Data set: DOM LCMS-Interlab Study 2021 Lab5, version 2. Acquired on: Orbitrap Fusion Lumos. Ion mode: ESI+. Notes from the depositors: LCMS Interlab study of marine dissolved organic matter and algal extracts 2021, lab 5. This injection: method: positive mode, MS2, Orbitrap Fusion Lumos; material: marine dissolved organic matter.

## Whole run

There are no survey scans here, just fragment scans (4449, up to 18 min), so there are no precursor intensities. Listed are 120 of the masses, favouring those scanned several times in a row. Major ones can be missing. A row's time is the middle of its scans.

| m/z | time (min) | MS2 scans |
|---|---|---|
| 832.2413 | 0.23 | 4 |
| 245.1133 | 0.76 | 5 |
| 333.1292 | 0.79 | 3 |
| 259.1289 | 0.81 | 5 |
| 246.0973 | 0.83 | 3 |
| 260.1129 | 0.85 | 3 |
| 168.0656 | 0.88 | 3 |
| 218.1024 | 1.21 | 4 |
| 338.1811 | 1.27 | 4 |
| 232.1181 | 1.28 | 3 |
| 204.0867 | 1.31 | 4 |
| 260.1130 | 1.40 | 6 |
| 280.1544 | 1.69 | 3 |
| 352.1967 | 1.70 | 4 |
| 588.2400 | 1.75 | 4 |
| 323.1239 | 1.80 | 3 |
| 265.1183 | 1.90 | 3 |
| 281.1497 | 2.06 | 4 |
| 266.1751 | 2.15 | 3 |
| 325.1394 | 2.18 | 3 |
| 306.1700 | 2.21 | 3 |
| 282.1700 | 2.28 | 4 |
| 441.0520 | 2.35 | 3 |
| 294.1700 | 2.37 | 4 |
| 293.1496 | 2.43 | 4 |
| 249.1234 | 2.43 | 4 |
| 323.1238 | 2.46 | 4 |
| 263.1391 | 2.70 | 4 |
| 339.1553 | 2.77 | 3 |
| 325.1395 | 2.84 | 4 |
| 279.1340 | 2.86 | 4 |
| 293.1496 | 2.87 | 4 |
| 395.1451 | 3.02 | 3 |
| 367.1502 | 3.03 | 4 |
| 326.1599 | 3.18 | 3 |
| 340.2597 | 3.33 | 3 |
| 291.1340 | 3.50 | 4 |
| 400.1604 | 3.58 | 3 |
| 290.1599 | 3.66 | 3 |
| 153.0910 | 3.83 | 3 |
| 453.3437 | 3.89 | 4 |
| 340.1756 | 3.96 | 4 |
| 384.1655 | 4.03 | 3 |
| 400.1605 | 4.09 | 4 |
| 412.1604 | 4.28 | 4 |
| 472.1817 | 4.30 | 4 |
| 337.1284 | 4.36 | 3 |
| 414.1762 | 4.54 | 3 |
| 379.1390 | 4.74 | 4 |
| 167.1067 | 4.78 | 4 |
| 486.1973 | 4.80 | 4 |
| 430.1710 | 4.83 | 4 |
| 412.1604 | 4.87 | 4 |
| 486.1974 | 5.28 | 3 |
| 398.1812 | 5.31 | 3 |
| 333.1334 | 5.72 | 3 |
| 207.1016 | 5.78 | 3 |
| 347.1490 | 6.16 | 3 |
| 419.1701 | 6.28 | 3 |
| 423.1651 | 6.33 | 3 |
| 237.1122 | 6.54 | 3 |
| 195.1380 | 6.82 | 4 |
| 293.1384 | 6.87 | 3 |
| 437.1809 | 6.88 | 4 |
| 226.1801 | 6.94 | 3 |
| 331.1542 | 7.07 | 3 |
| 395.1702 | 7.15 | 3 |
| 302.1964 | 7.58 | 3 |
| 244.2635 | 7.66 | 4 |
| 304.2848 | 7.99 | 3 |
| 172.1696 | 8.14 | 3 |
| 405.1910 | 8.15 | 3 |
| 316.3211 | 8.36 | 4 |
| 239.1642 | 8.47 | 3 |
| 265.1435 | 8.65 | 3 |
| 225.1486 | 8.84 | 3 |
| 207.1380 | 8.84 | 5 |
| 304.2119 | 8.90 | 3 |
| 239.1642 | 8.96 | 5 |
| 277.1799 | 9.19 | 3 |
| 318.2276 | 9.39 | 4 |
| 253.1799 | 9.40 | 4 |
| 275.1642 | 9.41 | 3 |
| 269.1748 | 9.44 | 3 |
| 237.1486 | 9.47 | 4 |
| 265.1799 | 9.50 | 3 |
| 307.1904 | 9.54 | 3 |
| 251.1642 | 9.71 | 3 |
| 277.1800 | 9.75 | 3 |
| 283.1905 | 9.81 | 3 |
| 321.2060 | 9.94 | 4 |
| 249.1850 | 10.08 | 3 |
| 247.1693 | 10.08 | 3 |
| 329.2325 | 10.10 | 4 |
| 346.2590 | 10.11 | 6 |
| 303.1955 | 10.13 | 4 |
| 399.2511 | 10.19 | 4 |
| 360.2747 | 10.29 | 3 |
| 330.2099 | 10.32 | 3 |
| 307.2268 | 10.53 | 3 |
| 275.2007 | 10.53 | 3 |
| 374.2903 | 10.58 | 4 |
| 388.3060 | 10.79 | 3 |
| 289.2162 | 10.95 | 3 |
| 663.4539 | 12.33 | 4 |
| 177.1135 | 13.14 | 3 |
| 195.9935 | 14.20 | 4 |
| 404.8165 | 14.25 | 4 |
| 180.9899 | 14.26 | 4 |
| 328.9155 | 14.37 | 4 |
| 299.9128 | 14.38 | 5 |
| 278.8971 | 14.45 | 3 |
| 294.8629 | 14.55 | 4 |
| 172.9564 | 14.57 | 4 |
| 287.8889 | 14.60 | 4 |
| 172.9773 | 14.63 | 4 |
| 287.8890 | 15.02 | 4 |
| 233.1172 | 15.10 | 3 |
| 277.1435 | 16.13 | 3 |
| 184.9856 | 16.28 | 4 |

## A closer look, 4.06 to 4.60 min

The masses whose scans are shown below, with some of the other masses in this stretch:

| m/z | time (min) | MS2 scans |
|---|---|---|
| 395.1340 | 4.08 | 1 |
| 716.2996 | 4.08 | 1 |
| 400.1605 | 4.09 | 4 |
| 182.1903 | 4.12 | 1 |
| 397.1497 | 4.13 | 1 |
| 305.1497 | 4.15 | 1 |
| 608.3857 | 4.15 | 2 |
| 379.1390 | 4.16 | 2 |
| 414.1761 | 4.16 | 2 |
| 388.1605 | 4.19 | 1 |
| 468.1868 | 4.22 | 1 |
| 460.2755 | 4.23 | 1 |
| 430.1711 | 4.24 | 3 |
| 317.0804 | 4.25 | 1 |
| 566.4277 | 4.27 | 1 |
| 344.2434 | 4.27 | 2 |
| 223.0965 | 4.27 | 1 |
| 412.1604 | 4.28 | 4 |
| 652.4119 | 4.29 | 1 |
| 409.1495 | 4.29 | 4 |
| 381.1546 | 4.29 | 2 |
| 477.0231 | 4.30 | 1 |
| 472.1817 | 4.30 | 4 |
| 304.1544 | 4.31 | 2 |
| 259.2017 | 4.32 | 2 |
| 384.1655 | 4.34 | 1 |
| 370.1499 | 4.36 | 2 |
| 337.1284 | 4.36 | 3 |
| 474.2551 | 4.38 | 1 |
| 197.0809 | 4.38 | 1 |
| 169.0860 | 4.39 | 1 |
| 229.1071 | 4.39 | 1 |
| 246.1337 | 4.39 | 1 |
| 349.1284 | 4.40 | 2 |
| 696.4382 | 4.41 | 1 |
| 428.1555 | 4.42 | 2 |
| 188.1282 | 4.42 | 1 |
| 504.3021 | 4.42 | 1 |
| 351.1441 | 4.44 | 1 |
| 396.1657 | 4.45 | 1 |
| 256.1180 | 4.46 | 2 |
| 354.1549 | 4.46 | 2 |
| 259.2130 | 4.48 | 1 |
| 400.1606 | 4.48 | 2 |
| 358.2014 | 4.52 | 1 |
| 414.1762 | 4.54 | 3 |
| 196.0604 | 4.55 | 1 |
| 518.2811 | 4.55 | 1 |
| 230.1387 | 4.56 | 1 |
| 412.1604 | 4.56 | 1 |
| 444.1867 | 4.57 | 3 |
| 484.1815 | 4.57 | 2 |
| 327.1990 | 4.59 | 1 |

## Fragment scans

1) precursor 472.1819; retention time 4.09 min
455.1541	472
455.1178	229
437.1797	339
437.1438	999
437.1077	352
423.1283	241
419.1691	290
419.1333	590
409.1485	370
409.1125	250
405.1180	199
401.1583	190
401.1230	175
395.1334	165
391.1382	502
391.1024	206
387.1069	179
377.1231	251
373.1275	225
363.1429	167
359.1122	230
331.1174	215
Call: Formula candidates: C21H30NO11+, score 0.82. The first would be C21H26O11 as [M+NH4]+. Under C21H30NO11+: assigned product ions: 455.1541 C21H27O11+, 437.1438 C21H25O10+, 423.1283 C20H23O10+, 419.1333 C21H23O9+, 409.1485 C20H25O9+, 409.1125 C19H21O10+, 405.1180 C20H21O9+, 401.1230 C21H21O8+, 395.1334 C19H23O9+, 391.1382 C20H23O8+, 391.1024 C19H19O9+, 387.1069 C20H19O8+, 377.1231 C19H21O8+, 373.1275 C20H21O7+, 363.1429 C19H23O7+, 359.1122 C19H19O7+, 331.1174 C18H19O6+. Precursor loses NH3 to 455.1541, H2O + NH3 to 437.1438.

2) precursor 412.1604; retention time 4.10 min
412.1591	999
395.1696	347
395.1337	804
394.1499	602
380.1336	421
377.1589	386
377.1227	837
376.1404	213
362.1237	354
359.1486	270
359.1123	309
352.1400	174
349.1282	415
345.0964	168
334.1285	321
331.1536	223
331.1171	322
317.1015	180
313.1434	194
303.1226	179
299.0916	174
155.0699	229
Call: Tentative composition C19H26NO9+.
Fragment ions:
- 412.1591 = precursor
- 395.1337 = C19H23O9+ (NH3 lost)
- 394.1499 = C19H24NO8+ (H2O lost)
- 380.1336 = C18H22NO8+ (CH4O lost)
- 377.1227 = C19H21O8+ (H2O + NH3 lost)
- 362.1237 = C18H20NO7+
- 359.1123 = C19H19O7+ (2 H2O + NH3 lost)
- 349.1282 = C18H21O7+ (CH5NO2 lost)
- 345.0964 = C18H17O7+
- 334.1285 = C17H20NO6+ (C2H6O3 lost)
- 331.1171 = C18H19O6+
- 317.1015 = C17H17O6+
- 303.1226 = C17H19O5+
- 299.0916 = C17H15O5+
- 155.0699 = C8H11O3+

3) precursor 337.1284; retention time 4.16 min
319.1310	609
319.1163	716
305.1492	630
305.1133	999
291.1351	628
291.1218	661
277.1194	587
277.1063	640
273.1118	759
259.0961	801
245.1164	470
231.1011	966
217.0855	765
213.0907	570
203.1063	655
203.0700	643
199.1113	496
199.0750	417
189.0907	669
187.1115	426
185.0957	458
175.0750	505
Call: Likely formula C17H20O7 ([M+H]+, ion C17H21O7+).
Fragment ions:
- 319.1163 = C17H19O6+ (H2O lost)
- 291.1218 = C16H19O5+ (CH2O2 lost)
- 277.1063 = C15H17O5+ (C2H4O2 lost)
- 273.1118 = C16H17O4+ (CH2O2 + H2O lost)
- 259.0961 = C15H15O4+ (C2H6O3 lost)
- 245.1164 = C15H17O3+ (C2H4O4 lost)
- 231.1011 = C14H15O3+
- 217.0855 = C13H13O3+
- 213.0907 = C14H13O2+
- 203.1063 = C13H15O2+
- 203.0700 = C12H11O3+
- 199.1113 = C14H15O+
- 199.0750 = C13H11O2+
- 189.0907 = C12H13O2+
- 187.1115 = C13H15O+
- 185.0957 = C13H13O+
- 175.0750 = C11H11O2+

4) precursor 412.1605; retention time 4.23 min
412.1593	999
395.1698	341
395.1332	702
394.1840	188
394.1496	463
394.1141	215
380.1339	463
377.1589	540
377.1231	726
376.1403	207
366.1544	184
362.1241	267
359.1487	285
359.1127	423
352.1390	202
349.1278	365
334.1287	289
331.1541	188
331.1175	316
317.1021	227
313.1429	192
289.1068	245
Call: Tentative composition C19H26NO9+.
Fragment ions:
- 412.1593 = precursor
- 395.1332 = C19H23O9+ (NH3 lost)
- 394.1496 = C19H24NO8+ (H2O lost)
- 380.1339 = C18H22NO8+ (CH4O lost)
- 377.1231 = C19H21O8+ (H2O + NH3 lost)
- 366.1544 = C18H24NO7+ (CH2O2 lost)
- 359.1127 = C19H19O7+ (2 H2O + NH3 lost)
- 352.1390 = C17H22NO7+ (C2H4O2 lost)
- 349.1278 = C18H21O7+ (CH5NO2 lost)
- 334.1287 = C17H20NO6+ (C2H6O3 lost)
- 331.1175 = C18H19O6+
- 317.1021 = C17H17O6+
- 289.1068 = C16H17O5+

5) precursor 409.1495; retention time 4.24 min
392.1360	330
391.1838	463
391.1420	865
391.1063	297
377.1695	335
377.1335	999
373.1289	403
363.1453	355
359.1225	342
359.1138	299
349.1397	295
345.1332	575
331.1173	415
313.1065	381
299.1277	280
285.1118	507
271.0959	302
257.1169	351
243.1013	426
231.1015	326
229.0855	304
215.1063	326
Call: Precursor loses CH2O2 + H2O to 345.1332, C6H12O6 to 229.0855.

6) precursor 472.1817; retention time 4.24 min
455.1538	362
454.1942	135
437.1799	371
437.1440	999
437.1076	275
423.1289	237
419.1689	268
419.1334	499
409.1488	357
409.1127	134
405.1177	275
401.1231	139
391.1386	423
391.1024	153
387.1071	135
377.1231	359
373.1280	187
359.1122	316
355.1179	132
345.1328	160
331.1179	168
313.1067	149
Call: Ion formula C21H30NO11+; adduct and structure open.
Fragment ions:
- 455.1538 = C21H27O11+ (NH3 lost)
- 437.1440 = C21H25O10+ (H2O + NH3 lost)
- 423.1289 = C20H23O10+
- 419.1334 = C21H23O9+ (2 H2O + NH3 lost)
- 409.1488 = C20H25O9+ (CH5NO2 lost)
- 409.1127 = C19H21O10+
- 405.1177 = C20H21O9+
- 401.1231 = C21H21O8+
- 391.1386 = C20H23O8+
- 391.1024 = C19H19O9+
- 387.1071 = C20H19O8+
- 377.1231 = C19H21O8+
- 373.1280 = C20H21O7+
- 359.1122 = C19H19O7+
- 355.1179 = C20H19O6+
- 345.1328 = C19H21O6+
- 331.1179 = C18H19O6+
- 313.1067 = C18H17O5+

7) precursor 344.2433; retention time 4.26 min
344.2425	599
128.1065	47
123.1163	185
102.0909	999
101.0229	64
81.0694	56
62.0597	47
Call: Likely formula C18H33NO5 ([M+H]+, ion C18H34NO5+).
Fragment ions:
- 344.2425 = precursor
- 128.1065 = C7H14NO+
- 123.1163 = C9H15+
- 102.0909 = C5H12NO+
- 101.0229 = C4H5O3+
- 81.0694 = C6H9+
- 62.0597 = C2H8NO+
Chance of each structure for C18H33NO5 [M+H]+:
- 7% CCCOC(=O)CCC(=O)OC1CC(C)(C)N(CCO)C(C)(C)C1 (in silico)
- 4% CC(C)OC(=O)CCC(=O)OC1CC(C)(C)N(CCO)C(C)(C)C1 (in silico)
- 89% something else

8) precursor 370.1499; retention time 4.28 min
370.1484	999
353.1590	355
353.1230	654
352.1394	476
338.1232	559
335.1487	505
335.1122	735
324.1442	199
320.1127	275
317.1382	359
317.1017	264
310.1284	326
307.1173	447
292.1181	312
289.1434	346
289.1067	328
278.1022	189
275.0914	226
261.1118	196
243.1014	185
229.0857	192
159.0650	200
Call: Ion formula C17H24NO8+; adduct and structure open.
Fragment ions:
- 370.1484 = precursor
- 353.1230 = C17H21O8+ (NH3 lost)
- 338.1232 = C16H20NO7+ (CH4O lost)
- 335.1122 = C17H19O7+ (H2O + NH3 lost)
- 324.1442 = C16H22NO6+ (CH2O2 lost)
- 320.1127 = C16H18NO6+
- 317.1017 = C17H17O6+ (2 H2O + NH3 lost)
- 310.1284 = C15H20NO6+ (C2H4O2 lost)
- 307.1173 = C16H19O6+ (CH5NO2 lost)
- 292.1181 = C15H18NO5+ (C2H6O3 lost)
- 289.1067 = C16H17O5+
- 278.1022 = C14H16NO5+ (C3H8O3 lost)
- 275.0914 = C15H15O5+
- 261.1118 = C15H17O4+
- 243.1014 = C15H15O3+
- 229.0857 = C14H13O3+
- 159.0650 = C7H11O4+

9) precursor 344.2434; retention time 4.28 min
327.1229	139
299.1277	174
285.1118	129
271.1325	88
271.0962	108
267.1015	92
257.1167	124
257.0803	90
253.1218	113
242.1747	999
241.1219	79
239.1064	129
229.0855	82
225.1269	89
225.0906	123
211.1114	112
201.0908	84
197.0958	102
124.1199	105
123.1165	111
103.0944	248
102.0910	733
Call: Tentative composition C18H34NO5+.
Fragment ions:
- 242.1747 = C13H24NO3+
- 123.1165 = C9H15+

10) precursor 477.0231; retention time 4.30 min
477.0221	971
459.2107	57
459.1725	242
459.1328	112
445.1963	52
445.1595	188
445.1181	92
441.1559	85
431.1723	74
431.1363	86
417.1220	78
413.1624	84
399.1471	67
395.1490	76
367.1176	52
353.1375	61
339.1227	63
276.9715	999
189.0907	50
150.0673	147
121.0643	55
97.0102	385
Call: Small ions: 121.0643 C8H9O+.

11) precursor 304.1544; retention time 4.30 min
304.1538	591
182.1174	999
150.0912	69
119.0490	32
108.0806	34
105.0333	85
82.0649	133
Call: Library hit: Cocaine; C17H21NO4; [M+H]+; COC(=O)C1C(OC(=O)c2ccccc2)CC2CCC1N2C.
Fragment ions:
- 304.1538 = precursor
- 182.1174 = C10H16NO2+
- 150.0912 = C9H12NO+
- 119.0490 = C8H7O+
- 108.0806 = C7H10N+
- 105.0333 = C7H5O+ benzoyl
- 82.0649 = C5H8N+

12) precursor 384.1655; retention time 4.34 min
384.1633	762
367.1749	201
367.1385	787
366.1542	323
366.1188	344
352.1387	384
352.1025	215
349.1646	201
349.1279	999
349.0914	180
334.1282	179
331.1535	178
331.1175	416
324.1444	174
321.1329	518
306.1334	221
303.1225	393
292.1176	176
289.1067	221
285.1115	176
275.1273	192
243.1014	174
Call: Ion formula C18H26NO8+; adduct and structure open.
Fragment ions:
- 384.1633 = precursor
- 367.1385 = C18H23O8+ (NH3 lost)
- 366.1542 = C18H24NO7+ (H2O lost)
- 352.1387 = C17H22NO7+ (CH4O lost)
- 349.1279 = C18H21O7+ (H2O + NH3 lost)
- 334.1282 = C17H20NO6+
- 331.1175 = C18H19O6+ (2 H2O + NH3 lost)
- 324.1444 = C16H22NO6+ (C2H4O2 lost)
- 321.1329 = C17H21O6+ (CH5NO2 lost)
- 306.1334 = C16H20NO5+ (C2H6O3 lost)
- 303.1225 = C17H19O5+
- 292.1176 = C15H18NO5+ (C3H8O3 lost)
- 289.1067 = C16H17O5+
- 285.1115 = C17H17O4+
- 275.1273 = C16H19O4+
- 243.1014 = C15H15O3+

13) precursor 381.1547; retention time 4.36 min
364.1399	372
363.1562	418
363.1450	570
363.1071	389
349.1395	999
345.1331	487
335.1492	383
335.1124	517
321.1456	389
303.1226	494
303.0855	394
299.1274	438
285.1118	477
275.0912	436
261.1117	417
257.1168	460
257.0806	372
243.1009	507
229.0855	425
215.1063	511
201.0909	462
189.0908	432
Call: Likely formula C19H24O8 ([M+H]+, ion C19H25O8+).
Fragment ions:
- 345.1331 = C19H21O6+ (2 H2O lost)
- 335.1124 = C17H19O7+ (C2H6O lost)
- 303.1226 = C17H19O5+ (C2H6O3 lost)
- 303.0855 = C16H15O6+
- 299.1274 = C18H19O4+
- 285.1118 = C17H17O4+
- 275.0912 = C15H15O5+
- 261.1117 = C15H17O4+
- 257.1168 = C16H17O3+
- 243.1009 = C15H15O3+
- 229.0855 = C14H13O3+
- 215.1063 = C14H15O2+
- 201.0909 = C13H13O2+
- 189.0908 = C12H13O2+

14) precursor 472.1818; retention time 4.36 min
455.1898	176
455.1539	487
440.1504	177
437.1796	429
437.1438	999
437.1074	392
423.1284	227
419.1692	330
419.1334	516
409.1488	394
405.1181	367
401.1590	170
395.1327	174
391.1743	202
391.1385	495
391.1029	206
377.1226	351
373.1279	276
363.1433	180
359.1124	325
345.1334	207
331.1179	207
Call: Formula candidates: C21H30NO11+, score 0.83. The first would be C21H26O11 as [M+NH4]+. Under C21H30NO11+: assigned product ions: 455.1539 C21H27O11+, 437.1438 C21H25O10+, 423.1284 C20H23O10+, 419.1334 C21H23O9+, 409.1488 C20H25O9+, 405.1181 C20H21O9+, 395.1327 C19H23O9+, 391.1385 C20H23O8+, 377.1226 C19H21O8+, 373.1279 C20H21O7+, 363.1433 C19H23O7+, 359.1124 C19H19O7+, 345.1334 C19H21O6+, 331.1179 C18H19O6+. Precursor loses NH3 to 455.1539, H2O + NH3 to 437.1438.

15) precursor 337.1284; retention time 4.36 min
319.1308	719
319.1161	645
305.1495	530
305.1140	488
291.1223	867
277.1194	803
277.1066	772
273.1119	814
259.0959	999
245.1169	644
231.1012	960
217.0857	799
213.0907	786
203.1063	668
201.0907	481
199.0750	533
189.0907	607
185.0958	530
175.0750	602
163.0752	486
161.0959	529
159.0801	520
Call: Ion formula C17H21O7+; adduct and structure open.
Fragment ions:
- 319.1161 = C17H19O6+ (H2O lost)
- 291.1223 = C16H19O5+ (CH2O2 lost)
- 277.1066 = C15H17O5+ (C2H4O2 lost)
- 273.1119 = C16H17O4+ (CH2O2 + H2O lost)
- 259.0959 = C15H15O4+ (C2H6O3 lost)
- 245.1169 = C15H17O3+ (C2H4O4 lost)
- 231.1012 = C14H15O3+
- 217.0857 = C13H13O3+
- 213.0907 = C14H13O2+
- 203.1063 = C13H15O2+
- 201.0907 = C13H13O2+
- 199.0750 = C13H11O2+
- 189.0907 = C12H13O2+
- 185.0958 = C13H13O+
- 175.0750 = C11H11O2+
- 163.0752 = C10H11O2+
- 161.0959 = C11H13O+
- 159.0801 = C11H11O+

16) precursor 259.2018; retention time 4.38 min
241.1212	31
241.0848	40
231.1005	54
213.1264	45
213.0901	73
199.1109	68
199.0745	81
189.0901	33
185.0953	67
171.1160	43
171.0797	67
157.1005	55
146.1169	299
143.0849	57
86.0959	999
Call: [M+H]+ of C13H26N2O3; a weak lead is Leu-leu-ome, COC(=O)C(CC(C)C)NC(=O)C(N)CC(C)C or something close to it. Likely class: Carboxylic acids and derivatives.
Fragment ions:
- 146.1169 = C7H16NO2+
- 86.0959 = C5H12N+

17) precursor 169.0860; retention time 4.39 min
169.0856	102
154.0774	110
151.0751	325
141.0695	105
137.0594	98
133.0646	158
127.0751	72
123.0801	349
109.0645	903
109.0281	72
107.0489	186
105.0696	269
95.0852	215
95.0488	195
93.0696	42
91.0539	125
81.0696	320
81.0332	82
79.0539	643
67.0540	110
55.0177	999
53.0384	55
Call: Ion formula C9H13O3+; adduct and structure open.
Fragment ions:
- 169.0856 = precursor
- 151.0751 = C9H11O2+ (H2O lost)
- 137.0594 = C8H9O2+ (CH4O lost)
- 133.0646 = C9H9O+ (2 H2O lost)
- 127.0751 = C7H11O2+ (C2H2O lost)
- 123.0801 = C8H11O+ (CH2O2 lost)
- 109.0645 = C7H9O+ (C2H4O2 lost)
- 109.0281 = C6H5O2+ (C3H8O lost)
- 107.0489 = C7H7O+ (C2H6O2 lost)
- 105.0696 = C8H9+ (CH2O2 + H2O lost)
- 95.0852 = C7H11+ (C2H2O3 lost)
- 95.0488 = C6H7O+ (C3H6O2 lost)
- 93.0696 = C7H9+ (C2H4O3 lost)
- 91.0539 = C7H7+ (C2H6O3 lost)
- 81.0696 = C6H9+ (C3H4O3 lost)
- 81.0332 = C5H5O+ (C4H8O2 lost)
- 79.0539 = C6H7+ (C3H6O3 lost)
- 67.0540 = C5H7+
- 55.0177 = C3H3O+
- 53.0384 = C4H5+

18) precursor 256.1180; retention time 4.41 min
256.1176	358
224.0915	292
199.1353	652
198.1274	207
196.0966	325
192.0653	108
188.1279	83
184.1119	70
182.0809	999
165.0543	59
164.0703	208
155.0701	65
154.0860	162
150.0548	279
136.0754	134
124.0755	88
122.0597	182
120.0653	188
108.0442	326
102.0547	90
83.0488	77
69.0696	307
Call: Ion formula C12H18NO5+; adduct and structure open.
Fragment ions:
- 256.1176 = precursor
- 224.0915 = C11H14NO4+ (CH4O lost)
- 196.0966 = C10H14NO3+ (C2H4O2 lost)
- 192.0653 = C10H10NO3+
- 182.0809 = C9H12NO3+ (C3H6O2 lost)
- 165.0543 = C9H9O3+ (C3H9NO2 lost)
- 164.0703 = C9H10NO2+ (C3H8O3 lost)
- 155.0701 = C8H11O3+
- 154.0860 = C8H12NO2+
- 150.0548 = C8H8NO2+
- 136.0754 = C8H10NO+
- 124.0755 = C7H10NO+
- 122.0597 = C7H8NO+
- 120.0653 = C4H10NO3+
- 108.0442 = C6H6NO+
- 102.0547 = C4H8NO2+
- 83.0488 = C5H7O+
- 69.0696 = C5H9+

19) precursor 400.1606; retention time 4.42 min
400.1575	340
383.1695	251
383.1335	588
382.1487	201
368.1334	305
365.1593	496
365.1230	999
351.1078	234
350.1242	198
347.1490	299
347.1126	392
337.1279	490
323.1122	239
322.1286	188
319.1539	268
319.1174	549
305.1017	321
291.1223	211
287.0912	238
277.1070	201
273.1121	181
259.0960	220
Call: Ion formula C18H26NO9+; adduct and structure open.
Fragment ions:
- 400.1575 = precursor
- 383.1335 = C18H23O9+ (NH3 lost)
- 382.1487 = C18H24NO8+ (H2O lost)
- 368.1334 = C17H22NO8+ (CH4O lost)
- 365.1230 = C18H21O8+ (H2O + NH3 lost)
- 351.1078 = C17H19O8+
- 347.1126 = C18H19O7+ (2 H2O + NH3 lost)
- 337.1279 = C17H21O7+ (CH5NO2 lost)
- 323.1122 = C16H19O7+ (C2H7NO2 lost)
- 322.1286 = C16H20NO6+ (C2H6O3 lost)
- 319.1174 = C17H19O6+
- 305.1017 = C16H17O6+
- 291.1223 = C16H19O5+
- 287.0912 = C16H15O5+
- 277.1070 = C15H17O5+
- 273.1121 = C16H17O4+
- 259.0960 = C15H15O4+

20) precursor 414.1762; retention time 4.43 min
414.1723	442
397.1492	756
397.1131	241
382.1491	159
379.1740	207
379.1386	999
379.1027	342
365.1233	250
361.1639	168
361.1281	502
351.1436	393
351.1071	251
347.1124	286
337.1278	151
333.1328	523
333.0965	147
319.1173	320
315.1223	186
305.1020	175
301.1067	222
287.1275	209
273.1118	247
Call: Ion formula C19H28NO9+; adduct and structure open.
Fragment ions:
- 414.1723 = precursor
- 397.1492 = C19H25O9+ (NH3 lost)
- 382.1491 = C18H24NO8+ (CH4O lost)
- 379.1386 = C19H23O8+ (H2O + NH3 lost)
- 365.1233 = C18H21O8+
- 361.1281 = C19H21O7+ (2 H2O + NH3 lost)
- 351.1436 = C18H23O7+ (CH5NO2 lost)
- 351.1071 = C17H19O8+
- 347.1124 = C18H19O7+
- 337.1278 = C17H21O7+ (C2H7NO2 lost)
- 333.1328 = C18H21O6+
- 333.0965 = C17H17O7+
- 319.1173 = C17H19O6+
- 315.1223 = C18H19O5+
- 305.1020 = C16H17O6+
- 301.1067 = C17H17O5+
- 287.1275 = C17H19O4+
- 273.1118 = C16H17O4+

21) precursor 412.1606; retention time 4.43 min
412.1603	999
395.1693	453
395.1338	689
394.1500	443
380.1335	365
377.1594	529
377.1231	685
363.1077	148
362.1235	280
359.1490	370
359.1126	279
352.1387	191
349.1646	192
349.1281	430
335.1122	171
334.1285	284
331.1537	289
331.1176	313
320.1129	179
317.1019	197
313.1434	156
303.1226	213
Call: Tentative composition C19H26NO9+.
Fragment ions:
- 412.1603 = precursor
- 395.1338 = C19H23O9+ (NH3 lost)
- 380.1335 = C18H22NO8+ (CH4O lost)
- 377.1231 = C19H21O8+ (H2O + NH3 lost)
- 363.1077 = C18H19O8+
- 362.1235 = C18H20NO7+
- 359.1126 = C19H19O7+ (2 H2O + NH3 lost)
- 352.1387 = C17H22NO7+ (C2H4O2 lost)
- 349.1281 = C18H21O7+ (CH5NO2 lost)
- 335.1122 = C17H19O7+ (C2H7NO2 lost)
- 334.1285 = C17H20NO6+ (C2H6O3 lost)
- 331.1176 = C18H19O6+
- 320.1129 = C16H18NO6+ (C3H8O3 lost)
- 317.1019 = C17H17O6+
- 303.1226 = C17H19O5+

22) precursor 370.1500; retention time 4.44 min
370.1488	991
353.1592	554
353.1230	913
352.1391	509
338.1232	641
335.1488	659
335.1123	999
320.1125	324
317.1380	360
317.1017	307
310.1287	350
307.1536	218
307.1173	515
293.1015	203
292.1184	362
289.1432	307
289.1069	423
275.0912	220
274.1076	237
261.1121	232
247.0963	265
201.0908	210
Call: Ion formula C17H24NO8+; adduct and structure open.
Fragment ions:
- 370.1488 = precursor
- 353.1230 = C17H21O8+ (NH3 lost)
- 352.1391 = C17H22NO7+ (H2O lost)
- 338.1232 = C16H20NO7+ (CH4O lost)
- 335.1123 = C17H19O7+ (H2O + NH3 lost)
- 320.1125 = C16H18NO6+
- 317.1017 = C17H17O6+ (2 H2O + NH3 lost)
- 310.1287 = C15H20NO6+ (C2H4O2 lost)
- 307.1173 = C16H19O6+ (CH5NO2 lost)
- 293.1015 = C15H17O6+ (C2H7NO2 lost)
- 289.1069 = C16H17O5+
- 275.0912 = C15H15O5+
- 274.1076 = C15H16NO4+
- 261.1121 = C15H17O4+
- 247.0963 = C14H15O4+
- 201.0908 = C13H13O2+

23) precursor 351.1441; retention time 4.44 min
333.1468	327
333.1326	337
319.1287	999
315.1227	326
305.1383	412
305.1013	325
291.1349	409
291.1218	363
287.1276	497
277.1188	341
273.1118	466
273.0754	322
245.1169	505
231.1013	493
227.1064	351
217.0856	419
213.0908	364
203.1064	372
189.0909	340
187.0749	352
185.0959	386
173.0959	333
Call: Likely formula C18H22O7 ([M+H]+, ion C18H23O7+).
Fragment ions:
- 333.1326 = C18H21O6+ (H2O lost)
- 315.1227 = C18H19O5+ (2 H2O lost)
- 305.1383 = C17H21O5+ (CH2O2 lost)
- 305.1013 = C16H17O6+ (C2H6O lost)
- 291.1218 = C16H19O5+ (C2H4O2 lost)
- 287.1276 = C17H19O4+ (CH2O2 + H2O lost)
- 273.1118 = C16H17O4+ (C2H6O3 lost)
- 273.0754 = C15H13O5+
- 245.1169 = C15H17O3+
- 231.1013 = C14H15O3+
- 227.1064 = C15H15O2+
- 217.0856 = C13H13O3+
- 213.0908 = C14H13O2+
- 203.1064 = C13H15O2+
- 189.0909 = C12H13O2+
- 187.0749 = C12H11O2+
- 185.0959 = C13H13O+
- 173.0959 = C12H13O+

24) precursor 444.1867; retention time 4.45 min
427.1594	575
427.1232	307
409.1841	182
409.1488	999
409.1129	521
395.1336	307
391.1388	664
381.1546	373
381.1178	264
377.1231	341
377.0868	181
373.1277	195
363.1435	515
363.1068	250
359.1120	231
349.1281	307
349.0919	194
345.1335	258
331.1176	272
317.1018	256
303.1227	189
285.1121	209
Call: Likely formula C20H26O10 ([M+NH4]+, ion C20H30NO10+).
Fragment ions:
- 427.1594 = C20H27O10+ (NH3 lost)
- 409.1488 = C20H25O9+ (H2O + NH3 lost)
- 395.1336 = C19H23O9+
- 391.1388 = C20H23O8+ (2 H2O + NH3 lost)
- 381.1546 = C19H25O8+ (CH5NO2 lost)
- 381.1178 = C18H21O9+
- 377.1231 = C19H21O8+
- 373.1277 = C20H21O7+
- 363.1435 = C19H23O7+
- 363.1068 = C18H19O8+
- 359.1120 = C19H19O7+
- 349.1281 = C18H21O7+
- 349.0919 = C17H17O8+
- 345.1335 = C19H21O6+
- 331.1176 = C18H19O6+
- 317.1018 = C17H17O6+
- 303.1227 = C17H19O5+
- 285.1121 = C17H17O4+

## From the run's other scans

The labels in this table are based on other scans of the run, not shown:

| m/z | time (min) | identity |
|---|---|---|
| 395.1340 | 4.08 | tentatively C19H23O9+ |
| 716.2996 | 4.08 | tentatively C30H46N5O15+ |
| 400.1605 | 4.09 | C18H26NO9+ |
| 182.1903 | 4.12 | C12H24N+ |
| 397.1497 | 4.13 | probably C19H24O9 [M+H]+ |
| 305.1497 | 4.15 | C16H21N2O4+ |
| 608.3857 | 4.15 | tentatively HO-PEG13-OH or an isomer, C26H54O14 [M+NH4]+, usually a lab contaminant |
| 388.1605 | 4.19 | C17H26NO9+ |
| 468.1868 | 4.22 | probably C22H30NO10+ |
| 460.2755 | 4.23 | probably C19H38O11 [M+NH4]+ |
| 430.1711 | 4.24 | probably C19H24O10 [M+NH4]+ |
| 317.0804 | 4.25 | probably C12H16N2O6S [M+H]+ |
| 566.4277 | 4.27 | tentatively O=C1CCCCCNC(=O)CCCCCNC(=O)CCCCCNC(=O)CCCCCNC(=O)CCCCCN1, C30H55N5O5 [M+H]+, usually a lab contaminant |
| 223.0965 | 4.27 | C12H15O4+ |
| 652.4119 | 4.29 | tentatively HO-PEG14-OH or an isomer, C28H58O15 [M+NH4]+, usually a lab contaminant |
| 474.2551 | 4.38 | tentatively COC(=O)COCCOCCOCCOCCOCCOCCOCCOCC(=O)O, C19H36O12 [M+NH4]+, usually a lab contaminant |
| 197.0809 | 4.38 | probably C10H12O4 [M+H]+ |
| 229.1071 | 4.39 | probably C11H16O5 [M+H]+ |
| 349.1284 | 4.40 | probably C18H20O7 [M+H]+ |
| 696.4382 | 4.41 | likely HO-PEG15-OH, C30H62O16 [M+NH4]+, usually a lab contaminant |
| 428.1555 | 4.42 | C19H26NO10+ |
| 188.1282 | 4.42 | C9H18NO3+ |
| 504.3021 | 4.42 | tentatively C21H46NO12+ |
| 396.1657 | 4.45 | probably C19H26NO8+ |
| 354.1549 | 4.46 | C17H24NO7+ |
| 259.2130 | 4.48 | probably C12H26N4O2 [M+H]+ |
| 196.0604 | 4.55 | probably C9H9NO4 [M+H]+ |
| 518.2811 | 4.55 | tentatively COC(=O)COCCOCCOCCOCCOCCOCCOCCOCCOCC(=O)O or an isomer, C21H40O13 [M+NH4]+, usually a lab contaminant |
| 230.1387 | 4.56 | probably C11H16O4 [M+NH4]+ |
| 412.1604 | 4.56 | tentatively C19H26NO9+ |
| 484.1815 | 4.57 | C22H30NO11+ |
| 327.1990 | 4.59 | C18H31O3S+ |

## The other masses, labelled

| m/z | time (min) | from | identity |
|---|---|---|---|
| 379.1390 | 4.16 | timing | probably [M+H-H2O]+ of the molecule that gives 397.1497 (C19H24O9) |
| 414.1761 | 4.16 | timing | probably [M+NH4]+ of the molecule that gives 397.1497 (C19H24O9) |
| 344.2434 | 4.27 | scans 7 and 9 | probably C18H33NO5 [M+H]+ |
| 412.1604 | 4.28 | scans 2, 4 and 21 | tentatively C19H26NO9+ |
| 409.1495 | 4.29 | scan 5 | no label |
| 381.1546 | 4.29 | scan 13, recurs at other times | probably C19H24O8 [M+H]+ (perhaps background, or a peak's tail) |
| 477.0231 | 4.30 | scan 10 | no label |
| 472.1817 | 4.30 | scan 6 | C21H30NO11+ |
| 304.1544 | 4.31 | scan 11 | putatively Cocaine, C17H21NO4 [M+H]+ |
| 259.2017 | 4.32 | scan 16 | tentatively Leu-leu-ome or an isomer, C13H26N2O3 [M+H]+ |
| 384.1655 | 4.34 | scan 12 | C18H26NO8+ |
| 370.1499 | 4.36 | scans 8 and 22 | C17H24NO8+ |
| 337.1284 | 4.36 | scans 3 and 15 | probably C17H20O7 [M+H]+ |
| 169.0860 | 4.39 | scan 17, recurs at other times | C9H13O3+ (perhaps background, or a peak's tail) |
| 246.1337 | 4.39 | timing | probably [M+NH4]+ of the molecule that gives 229.1071 (C11H16O5) |
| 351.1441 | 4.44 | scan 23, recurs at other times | probably C18H22O7 [M+H]+ (perhaps background, or a peak's tail) |
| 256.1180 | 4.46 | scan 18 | C12H18NO5+ |
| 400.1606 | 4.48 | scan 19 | C18H26NO9+ |
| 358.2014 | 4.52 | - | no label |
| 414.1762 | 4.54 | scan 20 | C19H28NO9+ |
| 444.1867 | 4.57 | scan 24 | probably C20H26O10 [M+NH4]+ |

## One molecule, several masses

- At 4.13 min, 3 masses probably come from one molecule, C19H24O9: 397.1497 [M+H]+, 414.1761 [M+NH4]+ and 379.1390 [M+H-H2O]+.
- At 4.39 min, 2 masses probably come from one molecule, C11H16O5: 229.1071 [M+H]+ and 246.1337 [M+NH4]+.